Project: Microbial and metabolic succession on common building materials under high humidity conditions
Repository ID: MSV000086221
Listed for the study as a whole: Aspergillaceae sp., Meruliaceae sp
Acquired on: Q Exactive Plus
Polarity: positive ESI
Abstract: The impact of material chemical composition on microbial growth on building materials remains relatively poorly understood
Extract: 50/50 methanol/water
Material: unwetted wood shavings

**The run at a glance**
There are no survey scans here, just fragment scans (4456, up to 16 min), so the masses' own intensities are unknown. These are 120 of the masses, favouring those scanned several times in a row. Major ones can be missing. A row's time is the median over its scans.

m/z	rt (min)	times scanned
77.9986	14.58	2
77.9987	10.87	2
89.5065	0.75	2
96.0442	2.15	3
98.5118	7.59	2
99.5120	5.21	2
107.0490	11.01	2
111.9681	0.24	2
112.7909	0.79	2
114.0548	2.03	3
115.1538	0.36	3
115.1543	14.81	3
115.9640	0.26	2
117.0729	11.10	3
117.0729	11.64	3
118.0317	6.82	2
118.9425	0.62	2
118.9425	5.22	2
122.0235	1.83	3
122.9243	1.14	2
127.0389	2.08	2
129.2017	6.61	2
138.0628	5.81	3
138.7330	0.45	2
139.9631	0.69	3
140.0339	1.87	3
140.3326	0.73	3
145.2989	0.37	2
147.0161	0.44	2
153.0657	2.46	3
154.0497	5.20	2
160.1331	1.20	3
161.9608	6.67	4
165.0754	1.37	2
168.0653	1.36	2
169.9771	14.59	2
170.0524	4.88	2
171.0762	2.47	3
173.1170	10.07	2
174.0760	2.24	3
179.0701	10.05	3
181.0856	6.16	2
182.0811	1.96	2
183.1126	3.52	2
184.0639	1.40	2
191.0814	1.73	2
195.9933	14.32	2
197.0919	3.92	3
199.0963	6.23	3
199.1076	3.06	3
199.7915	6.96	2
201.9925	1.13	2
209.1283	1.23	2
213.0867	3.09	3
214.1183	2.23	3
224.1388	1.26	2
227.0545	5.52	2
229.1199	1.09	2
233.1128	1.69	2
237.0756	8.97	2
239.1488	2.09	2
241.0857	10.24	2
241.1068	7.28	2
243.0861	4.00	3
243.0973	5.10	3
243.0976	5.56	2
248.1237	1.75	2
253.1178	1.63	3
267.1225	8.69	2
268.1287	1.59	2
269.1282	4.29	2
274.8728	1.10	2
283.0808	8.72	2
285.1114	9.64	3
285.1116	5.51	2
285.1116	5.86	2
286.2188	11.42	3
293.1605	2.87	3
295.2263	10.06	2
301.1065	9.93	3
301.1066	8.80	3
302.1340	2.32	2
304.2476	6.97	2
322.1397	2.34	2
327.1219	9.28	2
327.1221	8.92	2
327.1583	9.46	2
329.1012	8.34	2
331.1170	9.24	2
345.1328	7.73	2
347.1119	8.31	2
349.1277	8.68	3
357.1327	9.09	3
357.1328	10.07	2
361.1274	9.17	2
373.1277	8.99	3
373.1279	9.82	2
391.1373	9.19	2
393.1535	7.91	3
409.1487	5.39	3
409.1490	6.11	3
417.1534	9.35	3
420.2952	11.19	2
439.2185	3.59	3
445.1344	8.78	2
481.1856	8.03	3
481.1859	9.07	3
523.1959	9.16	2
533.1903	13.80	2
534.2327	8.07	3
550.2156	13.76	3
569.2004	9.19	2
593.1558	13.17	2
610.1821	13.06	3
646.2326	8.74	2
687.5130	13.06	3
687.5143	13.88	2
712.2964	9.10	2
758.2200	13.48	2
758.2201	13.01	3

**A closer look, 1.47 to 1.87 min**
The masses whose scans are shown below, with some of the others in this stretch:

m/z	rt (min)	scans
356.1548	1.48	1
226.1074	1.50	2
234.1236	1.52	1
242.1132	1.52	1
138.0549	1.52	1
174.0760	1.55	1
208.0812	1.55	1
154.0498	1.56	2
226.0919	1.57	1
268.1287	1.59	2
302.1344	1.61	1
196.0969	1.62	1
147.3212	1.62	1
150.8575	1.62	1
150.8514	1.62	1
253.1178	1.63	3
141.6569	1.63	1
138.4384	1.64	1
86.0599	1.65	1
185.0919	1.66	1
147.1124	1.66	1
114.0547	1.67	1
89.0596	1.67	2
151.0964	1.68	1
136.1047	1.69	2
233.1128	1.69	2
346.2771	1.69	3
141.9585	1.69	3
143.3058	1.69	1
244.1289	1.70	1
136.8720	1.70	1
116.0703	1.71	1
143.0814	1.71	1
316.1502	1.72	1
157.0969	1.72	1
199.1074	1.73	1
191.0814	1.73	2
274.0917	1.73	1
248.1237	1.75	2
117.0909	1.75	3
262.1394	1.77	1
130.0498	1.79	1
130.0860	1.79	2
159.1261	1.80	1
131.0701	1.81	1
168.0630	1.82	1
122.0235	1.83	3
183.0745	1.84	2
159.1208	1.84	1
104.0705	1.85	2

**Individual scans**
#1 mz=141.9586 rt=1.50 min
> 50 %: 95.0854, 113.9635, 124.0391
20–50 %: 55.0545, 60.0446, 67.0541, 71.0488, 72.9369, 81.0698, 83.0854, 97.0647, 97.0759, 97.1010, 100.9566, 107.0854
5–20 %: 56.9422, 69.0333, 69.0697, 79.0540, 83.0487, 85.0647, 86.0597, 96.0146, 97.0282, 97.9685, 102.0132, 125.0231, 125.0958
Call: Likely iron adduct ion: FeC3H4NO2+. This scan alone may not settle the call.

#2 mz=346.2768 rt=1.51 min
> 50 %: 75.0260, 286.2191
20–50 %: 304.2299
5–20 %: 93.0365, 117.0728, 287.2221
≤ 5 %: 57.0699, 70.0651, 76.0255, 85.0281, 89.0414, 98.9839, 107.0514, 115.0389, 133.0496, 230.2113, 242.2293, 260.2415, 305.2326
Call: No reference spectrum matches. Ranked ion formulas (unconfirmed): C19H40NO2S+ 0.20. Mass differences fit C3H6 to 304.2299.

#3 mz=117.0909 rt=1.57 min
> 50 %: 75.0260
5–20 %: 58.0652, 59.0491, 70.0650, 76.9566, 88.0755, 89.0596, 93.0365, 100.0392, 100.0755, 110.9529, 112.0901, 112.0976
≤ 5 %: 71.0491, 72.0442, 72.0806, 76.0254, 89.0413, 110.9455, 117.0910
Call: Best ion formula, uncertain: C6H13O2+. This scan alone may not settle the call. Some main peaks are unassigned, so the spectrum may be mixed.

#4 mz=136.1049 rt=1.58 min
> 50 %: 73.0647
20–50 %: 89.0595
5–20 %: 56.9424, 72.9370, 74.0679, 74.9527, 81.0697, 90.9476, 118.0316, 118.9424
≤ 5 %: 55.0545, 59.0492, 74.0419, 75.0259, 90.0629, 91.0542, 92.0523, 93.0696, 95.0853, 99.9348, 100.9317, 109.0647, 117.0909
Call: Likely 2-(2-Ethoxyethoxy)ethanol, CCOCCOCCO (C6H14O3, [M+H]+). Likely class: Organooxygen compounds. The selected precursor is its M+1 isotope peak.

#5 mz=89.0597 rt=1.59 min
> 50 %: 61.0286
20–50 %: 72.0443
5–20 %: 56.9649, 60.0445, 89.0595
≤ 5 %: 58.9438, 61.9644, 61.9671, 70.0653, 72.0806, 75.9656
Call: Composition C4H9O2+; not identified further. May be an in-source fragment.
Peak formulas, by exact mass:
  61.0286 C2H5O2+
  89.0595 C4H9O2+ precursor

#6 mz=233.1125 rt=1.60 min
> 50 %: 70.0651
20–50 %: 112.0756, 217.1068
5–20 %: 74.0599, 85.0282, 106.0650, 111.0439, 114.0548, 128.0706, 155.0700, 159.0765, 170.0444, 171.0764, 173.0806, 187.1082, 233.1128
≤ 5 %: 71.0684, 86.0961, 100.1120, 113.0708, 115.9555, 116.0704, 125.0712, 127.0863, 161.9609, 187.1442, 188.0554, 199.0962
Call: C9H17N2O5+; most likely C9H16N2O5 as [M+H]+. No structure assigned. Likely class: Carboxylic acids and derivatives.
Peak formulas, by exact mass:
  70.0651 C4H8N+
  74.0599 C3H8NO+
  85.0282 C4H5O2+
  106.0650 C7H8N+
  111.0439 C6H7O2+
  112.0756 C6H10NO+
  114.0548 C5H8NO2+
  128.0706 C6H10NO2+
  155.0700 C8H11O3+
  159.0765 C6H11N2O3+
  170.0444 C7H8NO4+
  171.0764 C7H11N2O3+
  173.0806 C8H13O4+
  187.1082 C8H15N2O3+
  233.1128 C9H17N2O5+ precursor

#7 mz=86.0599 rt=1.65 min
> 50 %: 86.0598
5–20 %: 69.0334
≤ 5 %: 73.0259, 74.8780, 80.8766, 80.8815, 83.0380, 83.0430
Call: Composition C4H8NO+; not identified further.

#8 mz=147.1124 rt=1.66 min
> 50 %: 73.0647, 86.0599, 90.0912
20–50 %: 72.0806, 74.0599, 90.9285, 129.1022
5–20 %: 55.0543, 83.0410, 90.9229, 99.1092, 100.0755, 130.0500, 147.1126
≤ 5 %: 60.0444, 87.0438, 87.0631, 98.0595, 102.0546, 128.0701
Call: Composition C6H15N2O2+; not identified further.
Peak formulas, by exact mass:
  55.0543 C4H7+
  60.0444 C2H6NO+
  72.0806 C4H10N+
  73.0647 C4H9O+
  74.0599 C3H8NO+
  86.0599 C4H8NO+
  90.0912 C4H12NO+
  98.0595 C5H8NO+
  100.0755 C5H10NO+
  102.0546 C4H8NO2+
  129.1022 C6H13N2O+
  147.1126 C6H15N2O2+ precursor

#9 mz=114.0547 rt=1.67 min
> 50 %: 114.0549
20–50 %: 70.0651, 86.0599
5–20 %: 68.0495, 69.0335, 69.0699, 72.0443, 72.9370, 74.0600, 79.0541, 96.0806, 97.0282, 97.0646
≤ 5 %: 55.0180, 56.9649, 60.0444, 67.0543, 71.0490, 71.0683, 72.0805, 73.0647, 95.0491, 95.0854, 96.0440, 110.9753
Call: C5H8NO2+; most likely C5H7NO2 as [M+H]+. No structure assigned.
Chance of each structure for C5H7NO2 [M+H]+:
  Glutarimide, O=C1CCCC(=O)N1 (0.08)
  3-methyl-1H-pyrrole-2,5-diol, Cc1cc(O)[nH]c1O (0.07)
  4-cyanobutanoic acid, N#CCCCC(=O)O (0.04)
  something else (0.81)
Peak formulas, by exact mass:
  55.0180 C3H3O+
  60.0444 C2H6NO+
  68.0495 C4H6N+
  69.0335 C4H5O+
  70.0651 C4H8N+
  71.0490 C4H7O+
  72.0443 C3H6NO+
  86.0599 C4H8NO+
  96.0440 C5H6NO+
  97.0282 C5H5O2+
  114.0549 C5H8NO2+ precursor

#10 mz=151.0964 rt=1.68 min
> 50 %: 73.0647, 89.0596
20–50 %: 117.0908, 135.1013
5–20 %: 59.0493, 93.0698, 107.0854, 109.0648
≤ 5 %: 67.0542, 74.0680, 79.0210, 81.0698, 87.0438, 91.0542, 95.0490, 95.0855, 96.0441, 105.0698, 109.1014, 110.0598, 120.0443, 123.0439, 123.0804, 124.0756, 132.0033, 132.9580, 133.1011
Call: C6H15O4+; most likely C6H14O4 as [M+H]+. No structure assigned. Likely class: Organooxygen compounds.
Chance of each structure for C6H14O4 [M+H]+:
  Triethylene glycol, OCCOCCOCCO (0.37)
  1-ethoxy-2-(2-hydroperoxyethoxy)ethane, CCOCCOCCOO (0.13)
  something else (0.50)
Peak formulas, by exact mass:
  59.0493 C3H7O+
  73.0647 C4H9O+
  89.0596 C4H9O2+

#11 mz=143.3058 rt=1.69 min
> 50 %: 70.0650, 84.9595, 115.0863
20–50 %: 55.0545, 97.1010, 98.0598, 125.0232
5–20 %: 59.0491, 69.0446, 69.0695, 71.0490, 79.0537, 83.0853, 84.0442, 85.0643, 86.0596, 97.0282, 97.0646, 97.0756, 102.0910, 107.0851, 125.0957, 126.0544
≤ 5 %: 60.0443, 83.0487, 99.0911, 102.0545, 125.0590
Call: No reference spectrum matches. No formula scored well.

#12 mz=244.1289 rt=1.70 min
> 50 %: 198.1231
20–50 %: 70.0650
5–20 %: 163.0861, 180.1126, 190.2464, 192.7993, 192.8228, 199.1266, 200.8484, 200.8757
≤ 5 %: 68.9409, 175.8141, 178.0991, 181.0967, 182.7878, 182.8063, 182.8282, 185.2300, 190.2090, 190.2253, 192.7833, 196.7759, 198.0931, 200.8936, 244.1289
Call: Comes out with scan 9, and the two masses fit one molecule, C5H7NO2, as [M+H]+ there and [2M+NH4]+ here. The ion is then C10H18N3O4+.
Peak formulas, by exact mass:
  70.0650 C4H8N+
  163.0861 C9H11N2O+
  180.1126 C9H14N3O+
  181.0967 C9H13N2O2+
  198.1231 C9H16N3O2+
  244.1289 C10H18N3O4+ precursor

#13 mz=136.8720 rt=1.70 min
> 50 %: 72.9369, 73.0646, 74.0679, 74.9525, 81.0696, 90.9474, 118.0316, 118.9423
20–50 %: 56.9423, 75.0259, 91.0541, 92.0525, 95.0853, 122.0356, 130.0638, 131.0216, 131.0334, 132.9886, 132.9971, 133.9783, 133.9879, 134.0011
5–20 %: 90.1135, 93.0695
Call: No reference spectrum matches. No formula scored well.

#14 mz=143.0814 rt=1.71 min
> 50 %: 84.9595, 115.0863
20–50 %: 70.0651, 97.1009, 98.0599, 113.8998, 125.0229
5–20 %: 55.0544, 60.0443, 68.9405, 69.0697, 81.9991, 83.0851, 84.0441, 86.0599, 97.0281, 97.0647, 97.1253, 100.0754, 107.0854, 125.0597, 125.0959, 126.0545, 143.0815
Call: Composition C6H11N2O2+; not identified further.

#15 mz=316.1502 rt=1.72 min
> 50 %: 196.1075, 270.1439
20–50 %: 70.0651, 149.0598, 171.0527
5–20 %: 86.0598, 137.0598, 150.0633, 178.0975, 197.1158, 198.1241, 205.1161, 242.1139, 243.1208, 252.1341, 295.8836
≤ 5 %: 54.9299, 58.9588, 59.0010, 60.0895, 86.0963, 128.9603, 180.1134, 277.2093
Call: Best ion formula, uncertain: C13H22N3O6+.
Peak formulas, by exact mass:
  70.0651 C4H8N+
  86.0598 C4H8NO+
  86.0963 C5H12N+
  137.0598 C8H9O2+
  149.0598 C9H9O2+
  171.0527 C7H9NO4+•
  178.0975 C9H12N3O+
  180.1134 C9H14N3O+
  196.1075 C9H14N3O2+
  198.1241 C9H16N3O2+
  242.1139 C10H16N3O4+
  252.1341 C12H18N3O3+
  270.1439 C12H20N3O4+

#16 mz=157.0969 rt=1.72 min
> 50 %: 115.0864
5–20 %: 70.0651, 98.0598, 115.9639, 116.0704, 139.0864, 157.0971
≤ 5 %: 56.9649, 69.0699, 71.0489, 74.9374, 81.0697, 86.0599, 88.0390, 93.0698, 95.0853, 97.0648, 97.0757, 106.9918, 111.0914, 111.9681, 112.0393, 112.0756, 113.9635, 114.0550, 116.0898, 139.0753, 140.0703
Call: Composition C7H13N2O2+; not identified further.
Peak formulas, by exact mass:
  70.0651 C4H8N+
  98.0598 C5H8NO+
  112.0756 C6H10NO+
  115.0864 C5H11N2O+
  116.0704 C5H10NO2+
  139.0864 C7H11N2O+
  157.0971 C7H13N2O2+ precursor

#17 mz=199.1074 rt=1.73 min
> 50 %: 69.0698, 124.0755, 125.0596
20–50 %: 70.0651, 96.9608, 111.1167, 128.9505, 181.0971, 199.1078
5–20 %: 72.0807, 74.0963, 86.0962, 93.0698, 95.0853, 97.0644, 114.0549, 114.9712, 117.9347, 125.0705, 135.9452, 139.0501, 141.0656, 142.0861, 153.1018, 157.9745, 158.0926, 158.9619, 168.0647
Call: [M+H]+ of C9H14N2O3; best candidate, uncertain: Metharbital, CCC1(CC)C(=O)NC(=O)N(C)C1=O.
Chance of each structure for C9H14N2O3 [M+H]+:
  Metharbital, CCC1(CC)C(=O)NC(=O)N(C)C1=O (0.67)
  CC1C(=O)N(C)C(=O)NC2OC2C1C (0.04)
  something else (0.29)
Peak formulas, by exact mass:
  69.0698 C5H9+
  70.0651 C4H8N+
  72.0807 C4H10N+
  74.0963 C4H12N+
  86.0962 C5H12N+
  93.0698 C7H9+
  95.0853 C7H11+
  97.0644 C6H9O+
  111.1167 C8H15+
  114.0549 C5H8NO2+
  124.0755 C7H10NO+
  125.0596 C7H9O2+
  125.0705 C6H9N2O+
  139.0501 C6H7N2O2+
  141.0656 C6H9N2O2+
  142.0861 C7H12NO2+
  153.1018 C8H13N2O+
  168.0647 C8H10NO3+
  181.0971 C9H13N2O2+
  199.1078 C9H15N2O3+ precursor

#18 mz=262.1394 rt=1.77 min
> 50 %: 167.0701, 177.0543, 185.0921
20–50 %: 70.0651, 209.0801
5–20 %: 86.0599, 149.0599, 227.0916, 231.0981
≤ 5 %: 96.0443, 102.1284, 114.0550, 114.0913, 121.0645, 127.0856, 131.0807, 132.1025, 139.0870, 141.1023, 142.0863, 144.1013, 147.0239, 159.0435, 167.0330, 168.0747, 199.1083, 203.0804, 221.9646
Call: Best ion formula, uncertain: C10H20N3O5+. Another ion of the same compound would help confirm this.
Peak formulas, by exact mass:
  70.0651 C4H8N+
  86.0599 C4H8NO+
  96.0443 C5H6NO+
  114.0913 C6H12NO+
  121.0645 C8H9O+
  149.0599 C9H9O2+
  167.0701 C9H11O3+
  185.0921 C8H13N2O3+
  231.0981 C9H15N2O5+

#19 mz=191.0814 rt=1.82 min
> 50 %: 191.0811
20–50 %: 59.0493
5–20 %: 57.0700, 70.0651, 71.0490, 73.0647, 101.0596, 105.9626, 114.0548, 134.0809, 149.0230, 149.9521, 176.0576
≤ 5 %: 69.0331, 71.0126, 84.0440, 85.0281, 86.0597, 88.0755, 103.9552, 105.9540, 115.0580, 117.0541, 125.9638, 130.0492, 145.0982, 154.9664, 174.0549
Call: C10H11N2O2+; most likely C10H10N2O2 as [M+H]+. No structure assigned.
Peak formulas, by exact mass:
  59.0493 C3H7O+
  70.0651 C4H8N+
  71.0126 C3H3O2+
  71.0490 C4H7O+
  85.0281 C4H5O2+
  86.0597 C4H8NO+
  114.0548 C5H8NO2+
  176.0576 C9H8N2O2+•
  191.0811 C10H11N2O2+ precursor

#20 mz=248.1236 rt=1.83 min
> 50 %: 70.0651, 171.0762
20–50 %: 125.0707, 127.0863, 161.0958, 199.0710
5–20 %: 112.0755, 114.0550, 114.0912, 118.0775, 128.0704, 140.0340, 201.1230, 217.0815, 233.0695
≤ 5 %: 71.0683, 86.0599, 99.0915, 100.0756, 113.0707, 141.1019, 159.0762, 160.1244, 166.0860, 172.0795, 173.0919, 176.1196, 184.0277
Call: C9H18N3O5+; most likely C9H17N3O5 as [M+H]+. No structure assigned.
Peak formulas, by exact mass:
  70.0651 C4H8N+
  86.0599 C4H8NO+
  112.0755 C6H10NO+
  113.0707 C5H9N2O+
  114.0550 C5H8NO2+
  114.0912 C6H12NO+
  125.0707 C6H9N2O+
  127.0863 C6H11N2O+
  128.0704 C6H10NO2+
  140.0340 C6H6NO3+
  159.0762 C6H11N2O3+
  171.0762 C7H11N2O3+
  199.0710 C8H11N2O4+
  217.0815 C8H13N2O5+

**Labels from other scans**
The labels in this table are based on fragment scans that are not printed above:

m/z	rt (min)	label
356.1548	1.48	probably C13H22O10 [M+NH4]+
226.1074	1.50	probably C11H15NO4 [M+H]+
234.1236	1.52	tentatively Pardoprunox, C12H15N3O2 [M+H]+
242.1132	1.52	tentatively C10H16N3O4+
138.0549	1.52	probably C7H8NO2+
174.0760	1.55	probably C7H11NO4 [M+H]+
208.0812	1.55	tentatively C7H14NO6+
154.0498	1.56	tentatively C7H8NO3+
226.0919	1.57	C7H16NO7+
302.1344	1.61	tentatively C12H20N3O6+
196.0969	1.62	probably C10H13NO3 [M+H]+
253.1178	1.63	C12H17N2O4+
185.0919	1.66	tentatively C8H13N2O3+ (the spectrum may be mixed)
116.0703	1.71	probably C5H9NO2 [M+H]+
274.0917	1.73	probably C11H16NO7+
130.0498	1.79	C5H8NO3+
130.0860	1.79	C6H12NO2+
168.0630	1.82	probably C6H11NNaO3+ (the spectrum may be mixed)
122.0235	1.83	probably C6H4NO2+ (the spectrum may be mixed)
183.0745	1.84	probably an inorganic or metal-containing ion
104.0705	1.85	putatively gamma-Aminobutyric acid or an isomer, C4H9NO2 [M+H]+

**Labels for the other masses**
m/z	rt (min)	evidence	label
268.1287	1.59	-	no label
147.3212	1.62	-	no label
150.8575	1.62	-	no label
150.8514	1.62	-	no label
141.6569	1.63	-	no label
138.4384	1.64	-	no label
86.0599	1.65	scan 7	probably C4H8NO+
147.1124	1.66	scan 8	C6H15N2O2+
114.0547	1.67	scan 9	probably C5H7NO2 [M+H]+
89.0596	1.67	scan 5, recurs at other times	C4H9O2+ (perhaps background, or a peak's tail)
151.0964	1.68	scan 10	probably C6H14O4 [M+H]+
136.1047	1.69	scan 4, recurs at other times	perhaps an isotope peak of C6H15O3+ (perhaps background, or a peak's tail)
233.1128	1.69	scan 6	probably C9H16N2O5 [M+H]+
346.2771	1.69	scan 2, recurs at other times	no label (perhaps background, or a peak's tail)
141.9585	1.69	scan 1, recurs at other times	probably an iron adduct ion (perhaps background, or a peak's tail)
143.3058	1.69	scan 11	no label
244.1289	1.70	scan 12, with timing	probably [2M+NH4]+ of the molecule that gives 114.0547 (C5H7NO2)
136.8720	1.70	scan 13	no label
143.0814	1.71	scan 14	probably C6H11N2O2+
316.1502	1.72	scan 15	tentatively C13H22N3O6+
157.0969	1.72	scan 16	C7H13N2O2+
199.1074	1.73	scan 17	tentatively Metharbital, C9H14N2O3 [M+H]+
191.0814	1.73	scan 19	probably C10H10N2O2 [M+H]+
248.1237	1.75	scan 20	probably C9H17N3O5 [M+H]+
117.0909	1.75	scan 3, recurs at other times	tentatively C6H13O2+ (the spectrum may be mixed) (perhaps background, or a peak's tail)
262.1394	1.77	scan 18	tentatively C10H20N3O5+
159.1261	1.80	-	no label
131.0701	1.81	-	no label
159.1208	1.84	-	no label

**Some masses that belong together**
- At 1.67 min, 2 masses probably come from one molecule, C5H7NO2: 114.0547 [M+H]+ and 244.1289 [2M+NH4]+.